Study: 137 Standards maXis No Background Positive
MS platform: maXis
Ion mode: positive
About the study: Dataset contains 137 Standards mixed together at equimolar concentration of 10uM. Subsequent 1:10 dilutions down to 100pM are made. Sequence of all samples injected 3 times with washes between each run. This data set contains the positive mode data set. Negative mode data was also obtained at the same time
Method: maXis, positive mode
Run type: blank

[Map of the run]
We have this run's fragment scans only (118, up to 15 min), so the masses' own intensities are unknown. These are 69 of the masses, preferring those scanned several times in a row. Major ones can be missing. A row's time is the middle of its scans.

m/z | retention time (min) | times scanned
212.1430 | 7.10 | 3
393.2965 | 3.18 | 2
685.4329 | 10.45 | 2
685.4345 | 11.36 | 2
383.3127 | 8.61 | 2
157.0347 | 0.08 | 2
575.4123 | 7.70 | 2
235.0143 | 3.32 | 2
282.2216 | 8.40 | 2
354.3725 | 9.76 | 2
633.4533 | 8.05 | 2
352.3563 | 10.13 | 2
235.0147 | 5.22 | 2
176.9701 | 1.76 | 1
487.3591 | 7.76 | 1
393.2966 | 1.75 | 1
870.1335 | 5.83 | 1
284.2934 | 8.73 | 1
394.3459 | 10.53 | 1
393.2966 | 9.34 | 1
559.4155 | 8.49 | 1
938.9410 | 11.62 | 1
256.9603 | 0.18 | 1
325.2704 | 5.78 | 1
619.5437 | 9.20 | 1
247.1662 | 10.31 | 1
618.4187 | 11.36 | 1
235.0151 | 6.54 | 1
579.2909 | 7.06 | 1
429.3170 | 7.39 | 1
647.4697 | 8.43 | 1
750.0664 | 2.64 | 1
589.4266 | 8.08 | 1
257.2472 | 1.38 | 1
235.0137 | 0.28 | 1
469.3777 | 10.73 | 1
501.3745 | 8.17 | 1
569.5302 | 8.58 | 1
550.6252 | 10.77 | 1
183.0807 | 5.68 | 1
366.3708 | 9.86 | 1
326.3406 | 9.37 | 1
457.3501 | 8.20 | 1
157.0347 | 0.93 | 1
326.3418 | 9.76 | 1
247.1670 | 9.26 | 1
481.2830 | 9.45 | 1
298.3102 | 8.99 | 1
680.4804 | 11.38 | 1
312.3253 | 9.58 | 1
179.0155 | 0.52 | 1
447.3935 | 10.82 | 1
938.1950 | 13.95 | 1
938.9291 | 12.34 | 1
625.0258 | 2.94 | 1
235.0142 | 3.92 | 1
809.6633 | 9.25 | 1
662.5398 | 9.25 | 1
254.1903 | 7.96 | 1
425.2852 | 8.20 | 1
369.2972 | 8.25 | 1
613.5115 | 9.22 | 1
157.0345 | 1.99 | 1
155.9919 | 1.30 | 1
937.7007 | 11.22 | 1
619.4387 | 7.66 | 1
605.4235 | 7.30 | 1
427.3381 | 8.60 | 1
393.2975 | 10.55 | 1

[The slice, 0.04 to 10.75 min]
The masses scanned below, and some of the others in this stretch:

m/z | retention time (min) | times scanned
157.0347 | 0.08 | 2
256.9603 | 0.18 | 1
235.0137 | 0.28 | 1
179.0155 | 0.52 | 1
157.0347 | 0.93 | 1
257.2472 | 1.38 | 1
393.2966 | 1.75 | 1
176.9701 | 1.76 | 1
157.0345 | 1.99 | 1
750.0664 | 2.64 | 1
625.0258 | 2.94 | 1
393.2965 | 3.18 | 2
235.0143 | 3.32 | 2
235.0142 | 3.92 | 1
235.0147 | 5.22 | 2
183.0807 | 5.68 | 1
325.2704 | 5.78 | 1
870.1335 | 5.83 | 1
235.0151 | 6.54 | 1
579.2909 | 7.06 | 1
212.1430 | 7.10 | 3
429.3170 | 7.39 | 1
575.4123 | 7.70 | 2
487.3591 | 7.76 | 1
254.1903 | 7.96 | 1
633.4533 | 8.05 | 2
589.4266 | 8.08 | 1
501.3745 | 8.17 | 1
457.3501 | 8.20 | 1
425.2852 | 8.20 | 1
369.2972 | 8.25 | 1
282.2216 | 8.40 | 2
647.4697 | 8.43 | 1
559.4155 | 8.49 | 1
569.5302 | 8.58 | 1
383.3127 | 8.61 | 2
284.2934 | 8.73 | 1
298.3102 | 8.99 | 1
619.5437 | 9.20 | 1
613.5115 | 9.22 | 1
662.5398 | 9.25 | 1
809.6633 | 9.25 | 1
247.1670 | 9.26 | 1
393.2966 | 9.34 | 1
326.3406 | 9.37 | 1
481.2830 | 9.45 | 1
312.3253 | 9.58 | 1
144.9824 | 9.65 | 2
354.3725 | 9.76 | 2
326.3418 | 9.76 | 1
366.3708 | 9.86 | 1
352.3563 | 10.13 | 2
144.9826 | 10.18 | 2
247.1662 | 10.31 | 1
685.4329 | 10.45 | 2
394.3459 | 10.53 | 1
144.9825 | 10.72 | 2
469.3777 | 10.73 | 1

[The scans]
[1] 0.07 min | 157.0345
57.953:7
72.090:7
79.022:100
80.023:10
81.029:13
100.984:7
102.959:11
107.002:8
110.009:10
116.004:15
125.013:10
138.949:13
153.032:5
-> Ion formula C4H13O2S2+; adduct and structure open. A better scan would help confirm this. Estimated probability 0.94.
Peak formulas, by exact mass: 79.022 C2H7OS+ loss of C2H6OS

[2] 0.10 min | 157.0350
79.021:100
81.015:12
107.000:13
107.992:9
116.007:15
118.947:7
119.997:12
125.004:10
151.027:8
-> Ion formula C4H13O2S2+; adduct and structure open. Estimated probability 0.95.
Peak formulas, by exact mass: 79.021 C2H7OS+ loss of C2H6OS

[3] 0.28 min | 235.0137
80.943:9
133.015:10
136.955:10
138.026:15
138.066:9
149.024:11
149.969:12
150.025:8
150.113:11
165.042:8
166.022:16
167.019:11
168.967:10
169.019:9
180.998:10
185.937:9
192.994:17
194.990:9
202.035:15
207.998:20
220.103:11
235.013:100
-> Best ion formula, uncertain: C8H6F3N2OS+.

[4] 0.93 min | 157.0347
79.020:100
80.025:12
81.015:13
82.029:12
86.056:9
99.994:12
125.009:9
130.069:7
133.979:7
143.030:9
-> Ion formula C4H13O2S2+; adduct and structure open. Estimated probability 0.99.
Peak formulas, by exact mass: 79.020 C2H7OS+ loss of C2H6OS | 125.009 C3H9OS2+ loss of CH4O

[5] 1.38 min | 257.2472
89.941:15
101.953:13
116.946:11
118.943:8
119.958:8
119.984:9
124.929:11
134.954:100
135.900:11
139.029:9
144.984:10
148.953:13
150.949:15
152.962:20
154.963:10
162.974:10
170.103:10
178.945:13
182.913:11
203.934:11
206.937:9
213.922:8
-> Best ion formula, uncertain: C16H33O2+. Much of the strong signal is not assigned to this ion.

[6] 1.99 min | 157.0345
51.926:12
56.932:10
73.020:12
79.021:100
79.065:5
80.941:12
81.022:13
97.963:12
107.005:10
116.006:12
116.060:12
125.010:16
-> Ion formula C4H13O2S2+; adduct and structure open. A better scan would help confirm this.

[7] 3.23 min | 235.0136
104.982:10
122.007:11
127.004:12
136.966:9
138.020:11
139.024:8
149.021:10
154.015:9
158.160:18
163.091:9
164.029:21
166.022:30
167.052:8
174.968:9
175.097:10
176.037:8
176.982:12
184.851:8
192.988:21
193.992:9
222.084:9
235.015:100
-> Ion formula C8H6F3N2OS+; adduct and structure open. Much of the strong signal is not assigned to this ion.

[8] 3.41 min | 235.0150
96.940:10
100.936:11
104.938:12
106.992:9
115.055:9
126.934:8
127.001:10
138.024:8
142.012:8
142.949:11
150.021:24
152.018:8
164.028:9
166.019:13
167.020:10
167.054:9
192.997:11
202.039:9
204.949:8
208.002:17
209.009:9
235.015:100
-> Tentatively Riluzole, Nc1nc2ccc(OC(F)(F)F)cc2s1 (C8H5F3N2OS, [M+H]+).

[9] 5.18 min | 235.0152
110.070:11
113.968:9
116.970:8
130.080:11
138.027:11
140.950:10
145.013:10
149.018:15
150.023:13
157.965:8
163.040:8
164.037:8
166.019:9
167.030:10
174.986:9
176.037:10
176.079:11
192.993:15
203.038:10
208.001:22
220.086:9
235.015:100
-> Ion formula C8H6F3N2OS+; adduct and structure open.

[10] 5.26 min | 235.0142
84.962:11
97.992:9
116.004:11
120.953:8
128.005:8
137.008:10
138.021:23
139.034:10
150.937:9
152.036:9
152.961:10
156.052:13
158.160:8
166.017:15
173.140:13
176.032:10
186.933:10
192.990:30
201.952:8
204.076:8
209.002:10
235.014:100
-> Ion formula C8H6F3N2OS+; adduct and structure open.

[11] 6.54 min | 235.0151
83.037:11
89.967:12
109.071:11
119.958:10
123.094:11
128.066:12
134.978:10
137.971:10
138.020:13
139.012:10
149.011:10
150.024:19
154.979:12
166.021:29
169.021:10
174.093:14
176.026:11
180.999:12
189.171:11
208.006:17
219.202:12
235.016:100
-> Ion formula C8H6F3N2OS+; adduct and structure open.

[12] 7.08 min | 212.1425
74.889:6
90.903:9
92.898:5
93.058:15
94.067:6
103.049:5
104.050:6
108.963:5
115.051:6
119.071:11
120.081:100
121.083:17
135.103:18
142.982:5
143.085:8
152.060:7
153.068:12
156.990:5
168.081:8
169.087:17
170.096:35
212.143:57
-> C15H18N+; most likely C15H17N as [M+H]+. No structure assigned. A better scan would help confirm this. Estimated probability 0.86.
Candidates for C15H17N [M+H]+, with the chance of each: N-phenyl-4-propan-2-ylaniline, CC(C)c1ccc(Nc2ccccc2)cc1 (0.28) | N-phenyl-3-propan-2-ylaniline, CC(C)c1cccc(Nc2ccccc2)c1 (0.06) | something else (0.66)
Peak formulas, by exact mass: 104.050 C7H6N+ loss of C8H12 | 120.081 C8H10N+ loss of C7H8 | 143.085 C11H11+ loss of C4H7N | 168.081 C12H10N+ loss of C3H8 | 169.087 C12H11N+• | 170.096 C12H12N+ loss of C3H6 | 212.143 C15H18N+ precursor

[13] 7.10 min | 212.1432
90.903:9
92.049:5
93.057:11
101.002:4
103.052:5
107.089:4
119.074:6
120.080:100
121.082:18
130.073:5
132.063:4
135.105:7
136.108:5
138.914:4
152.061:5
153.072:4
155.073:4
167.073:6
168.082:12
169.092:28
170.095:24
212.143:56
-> C15H18N+; most likely C15H17N as [M+H]+. No structure assigned. Estimated probability 0.92.
Candidates for C15H17N [M+H]+, with the chance of each: N-phenyl-4-propan-2-ylaniline, CC(C)c1ccc(Nc2ccccc2)cc1 (0.31) | N-phenyl-3-propan-2-ylaniline, CC(C)c1cccc(Nc2ccccc2)c1 (0.07) | something else (0.62)
Peak formulas, by exact mass: 92.049 C6H6N+ loss of C9H12 | 93.057 C6H7N+• | 120.080 C8H10N+ loss of C7H8 | 170.095 C12H12N+ loss of C3H6 | 212.143 C15H18N+ precursor

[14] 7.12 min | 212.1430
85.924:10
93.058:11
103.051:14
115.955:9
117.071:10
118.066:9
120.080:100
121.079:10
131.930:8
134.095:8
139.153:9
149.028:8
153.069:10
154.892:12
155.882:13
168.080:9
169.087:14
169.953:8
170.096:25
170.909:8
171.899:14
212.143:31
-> C15H18N+; most likely C15H17N as [M+H]+. No structure assigned. Estimated probability 0.84.
Peak formulas, by exact mass: 93.058 C6H7N+• | 117.071 C9H9+ loss of C6H9N | 120.080 C8H10N+ loss of C7H8 | 134.095 C9H12N+ loss of C6H6 | 153.069 C12H9+ loss of C3H9N | 168.080 C12H10N+ loss of C3H8 | 170.096 C12H12N+ loss of C3H6 | 212.143 C15H18N+ precursor

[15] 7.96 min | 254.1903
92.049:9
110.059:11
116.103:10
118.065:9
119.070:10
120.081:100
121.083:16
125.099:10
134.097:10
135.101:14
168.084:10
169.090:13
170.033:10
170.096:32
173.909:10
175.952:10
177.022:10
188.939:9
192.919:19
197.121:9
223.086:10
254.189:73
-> Best ion formula, uncertain: C18H24N+. Estimated probability 0.83.
Peak formulas, by exact mass: 92.049 C6H6N+ loss of C12H18 | 118.065 C8H8N+ loss of C10H16 | 120.081 C8H10N+ loss of C10H14 | 134.097 C9H12N+ loss of C9H12 | 170.096 C12H12N+ loss of C6H12 | 254.189 C18H24N+ precursor

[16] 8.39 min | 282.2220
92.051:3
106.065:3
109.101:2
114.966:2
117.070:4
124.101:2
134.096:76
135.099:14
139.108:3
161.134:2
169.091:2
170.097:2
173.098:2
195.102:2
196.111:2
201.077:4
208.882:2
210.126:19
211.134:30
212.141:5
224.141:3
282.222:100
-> Tentatively N-phenyl-4-(2,4,4-trimethylpentan-2-yl)aniline, CC(C)(C)CC(C)(C)c1ccc(Nc2ccccc2)cc1 (C20H27N, [M+H]+). Estimated probability 0.54. Likely class: Benzene and substituted derivatives.
Candidates for C20H27N [M+H]+, with the chance of each: N-phenyl-4-(2,4,4-trimethylpentan-2-yl)aniline, CC(C)(C)CC(C)(C)c1ccc(Nc2ccccc2)cc1 (0.54) | DBDPA, CC(C)(C)c1ccc(Nc2ccc(C(C)(C)C)cc2)cc1 (0.10) | 4-(2-methylheptan-2-yl)-N-phenylaniline, CCCCCC(C)(C)c1ccc(Nc2ccccc2)cc1 (0.06) | something else (0.30)
Peak formulas, by exact mass: 117.070 C9H9+ loss of C11H19N | 134.096 C9H12N+ loss of C11H16 | 210.126 C15H16N+ loss of C5H12 | 211.134 C15H17N+• | 282.222 C20H28N+ precursor

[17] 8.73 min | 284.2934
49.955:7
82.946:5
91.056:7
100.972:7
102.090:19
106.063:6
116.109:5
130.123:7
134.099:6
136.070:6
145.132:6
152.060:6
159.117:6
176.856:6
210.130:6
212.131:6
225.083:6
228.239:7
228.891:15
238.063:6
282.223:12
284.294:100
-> Best ion formula, uncertain: C18H38NO+.

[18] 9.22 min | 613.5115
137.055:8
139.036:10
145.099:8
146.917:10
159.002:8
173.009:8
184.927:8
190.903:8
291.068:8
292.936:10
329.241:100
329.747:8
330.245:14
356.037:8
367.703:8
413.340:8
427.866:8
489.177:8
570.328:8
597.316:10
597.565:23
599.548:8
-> Unassigned.

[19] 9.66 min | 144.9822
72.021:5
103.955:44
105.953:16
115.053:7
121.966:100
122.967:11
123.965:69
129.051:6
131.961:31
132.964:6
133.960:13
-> Reads as inorganic or metal-containing ion. Estimated probability 0.80.

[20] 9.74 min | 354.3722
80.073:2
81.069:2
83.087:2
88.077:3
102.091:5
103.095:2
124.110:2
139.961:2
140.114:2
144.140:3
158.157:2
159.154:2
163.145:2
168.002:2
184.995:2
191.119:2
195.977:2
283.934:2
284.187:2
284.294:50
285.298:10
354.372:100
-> C23H48NO+; most likely C23H47NO as [M+H]+. No structure assigned. Estimated probability 0.96. Likely class: Fatty Acyls.
Candidates for C23H47NO [M+H]+, with the chance of each: amylamine-C18:0, CCCCCCCCCCCCCCCCCC(=O)NCCCCC (0.08) | N-(3-methylbutyl)octadecanamide, CCCCCCCCCCCCCCCCCC(=O)NCCC(C)C (0.07) | something else (0.85)
Peak formulas, by exact mass: 102.091 C5H12NO+ | 284.294 C18H38NO+ loss of C5H10 | 354.372 C23H48NO+ precursor

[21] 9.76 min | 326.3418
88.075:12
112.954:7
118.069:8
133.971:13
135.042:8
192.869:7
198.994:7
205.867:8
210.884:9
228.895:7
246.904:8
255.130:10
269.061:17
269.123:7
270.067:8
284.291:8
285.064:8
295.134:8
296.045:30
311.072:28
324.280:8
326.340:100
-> No annotation.

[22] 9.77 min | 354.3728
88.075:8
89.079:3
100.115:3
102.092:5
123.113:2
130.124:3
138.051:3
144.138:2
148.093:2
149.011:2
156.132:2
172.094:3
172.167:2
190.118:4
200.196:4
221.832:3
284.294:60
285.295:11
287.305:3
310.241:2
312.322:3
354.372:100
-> [M+H]+ of C23H47NO; a weak lead is amylamine-C18:0, CCCCCCCCCCCCCCCCCC(=O)NCCCCC or something close to it. A better scan would help confirm this. Estimated probability 0.69.
Candidates for C23H47NO [M+H]+, with the chance of each: amylamine-C18:0, CCCCCCCCCCCCCCCCCC(=O)NCCCCC (0.13) | N-(3-methylbutyl)octadecanamide, CCCCCCCCCCCCCCCCCC(=O)NCCC(C)C (0.10) | N-undecyldodecanamide, CCCCCCCCCCCNC(=O)CCCCCCCCCCC (0.04) | something else (0.73)
Peak formulas, by exact mass: 88.075 C4H10NO+ | 102.092 C5H12NO+ | 144.138 C8H18NO+ | 284.294 C18H38NO+ loss of C5H10 | 354.372 C23H48NO+ precursor

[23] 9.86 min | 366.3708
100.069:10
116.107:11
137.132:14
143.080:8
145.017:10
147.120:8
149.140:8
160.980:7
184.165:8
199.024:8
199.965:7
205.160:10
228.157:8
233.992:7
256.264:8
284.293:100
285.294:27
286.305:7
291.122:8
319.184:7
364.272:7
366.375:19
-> Ion formula C24H48NO+; adduct and structure open. A better scan would help confirm this. Estimated probability 0.90.
Peak formulas, by exact mass: 116.107 C6H14NO+ | 137.132 C10H17+ | 256.264 C16H34NO+ loss of C8H14 | 284.293 C18H38NO+ loss of C6H10 | 366.375 C24H48NO+ precursor

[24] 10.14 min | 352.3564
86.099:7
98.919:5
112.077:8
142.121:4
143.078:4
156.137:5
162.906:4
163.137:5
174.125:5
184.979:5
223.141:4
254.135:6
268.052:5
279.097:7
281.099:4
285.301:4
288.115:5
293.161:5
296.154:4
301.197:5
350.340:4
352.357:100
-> Best ion formula, uncertain: C23H46NO+. A better scan would help confirm this.

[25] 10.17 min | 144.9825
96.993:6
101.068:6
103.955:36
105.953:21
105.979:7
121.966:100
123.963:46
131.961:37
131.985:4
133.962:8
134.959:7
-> Reads as inorganic or metal-containing ion. Estimated probability 0.80.

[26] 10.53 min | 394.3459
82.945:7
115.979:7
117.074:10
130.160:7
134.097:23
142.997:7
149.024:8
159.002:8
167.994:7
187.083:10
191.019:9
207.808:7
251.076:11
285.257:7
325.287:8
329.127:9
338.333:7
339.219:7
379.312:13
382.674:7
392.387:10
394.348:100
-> No confident match or formula.

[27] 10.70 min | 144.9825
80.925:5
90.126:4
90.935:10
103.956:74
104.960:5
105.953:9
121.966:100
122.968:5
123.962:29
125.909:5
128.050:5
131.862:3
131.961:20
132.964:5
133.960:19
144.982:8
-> Reads as inorganic or metal-containing ion. Estimated probability 0.80.

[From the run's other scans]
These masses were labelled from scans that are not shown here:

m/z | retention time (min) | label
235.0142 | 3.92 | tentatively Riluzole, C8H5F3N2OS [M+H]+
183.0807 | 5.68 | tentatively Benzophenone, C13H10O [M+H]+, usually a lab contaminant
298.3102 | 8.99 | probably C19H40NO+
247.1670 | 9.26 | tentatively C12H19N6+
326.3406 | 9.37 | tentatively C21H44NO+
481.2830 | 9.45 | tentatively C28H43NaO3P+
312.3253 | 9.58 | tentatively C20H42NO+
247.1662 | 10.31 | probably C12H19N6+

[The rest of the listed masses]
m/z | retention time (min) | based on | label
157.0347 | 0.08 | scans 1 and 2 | probably C4H13O2S2+
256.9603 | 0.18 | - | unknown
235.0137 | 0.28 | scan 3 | tentatively C8H6F3N2OS+
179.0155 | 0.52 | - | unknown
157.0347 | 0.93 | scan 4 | C4H13O2S2+
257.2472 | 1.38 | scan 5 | tentatively C16H33O2+ (the spectrum may be mixed)
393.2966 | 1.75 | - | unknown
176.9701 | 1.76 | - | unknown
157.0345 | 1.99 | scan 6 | probably C4H13O2S2+
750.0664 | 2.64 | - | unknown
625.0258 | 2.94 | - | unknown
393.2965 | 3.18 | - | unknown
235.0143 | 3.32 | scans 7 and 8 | tentatively Riluzole, C8H5F3N2OS [M+H]+
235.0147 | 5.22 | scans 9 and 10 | probably C8H6F3N2OS+
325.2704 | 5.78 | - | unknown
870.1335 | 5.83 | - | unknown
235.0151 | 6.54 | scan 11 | probably C8H6F3N2OS+
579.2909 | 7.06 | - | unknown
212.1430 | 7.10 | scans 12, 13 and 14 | probably C15H17N [M+H]+
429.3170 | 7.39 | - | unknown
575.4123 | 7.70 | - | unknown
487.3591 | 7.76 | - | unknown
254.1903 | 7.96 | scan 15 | tentatively C18H24N+
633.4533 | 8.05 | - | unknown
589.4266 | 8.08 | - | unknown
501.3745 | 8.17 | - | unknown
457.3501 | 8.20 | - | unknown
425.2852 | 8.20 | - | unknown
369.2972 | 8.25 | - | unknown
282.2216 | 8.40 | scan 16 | tentatively N-phenyl-4-(2,4,4-trimethylpentan-2-yl)aniline, C20H27N [M+H]+, usually a lab contaminant
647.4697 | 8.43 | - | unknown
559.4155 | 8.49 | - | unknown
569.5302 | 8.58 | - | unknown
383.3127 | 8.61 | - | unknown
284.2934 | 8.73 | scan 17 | tentatively C18H38NO+
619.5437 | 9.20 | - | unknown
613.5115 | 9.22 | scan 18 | unknown
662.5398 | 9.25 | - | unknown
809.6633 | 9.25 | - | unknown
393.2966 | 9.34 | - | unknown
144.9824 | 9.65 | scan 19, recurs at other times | probably an inorganic or metal-containing ion (perhaps background, or a peak's tail)
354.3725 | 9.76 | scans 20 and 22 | tentatively amylamine-C18:0 or an isomer, C23H47NO [M+H]+
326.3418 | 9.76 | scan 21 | unknown
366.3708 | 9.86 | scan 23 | probably C24H48NO+
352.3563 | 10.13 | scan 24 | tentatively C23H46NO+
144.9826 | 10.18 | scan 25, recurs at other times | probably an inorganic or metal-containing ion (perhaps background, or a peak's tail)
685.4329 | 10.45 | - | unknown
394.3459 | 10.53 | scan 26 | unknown
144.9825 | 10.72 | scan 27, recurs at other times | probably an inorganic or metal-containing ion (perhaps background, or a peak's tail)
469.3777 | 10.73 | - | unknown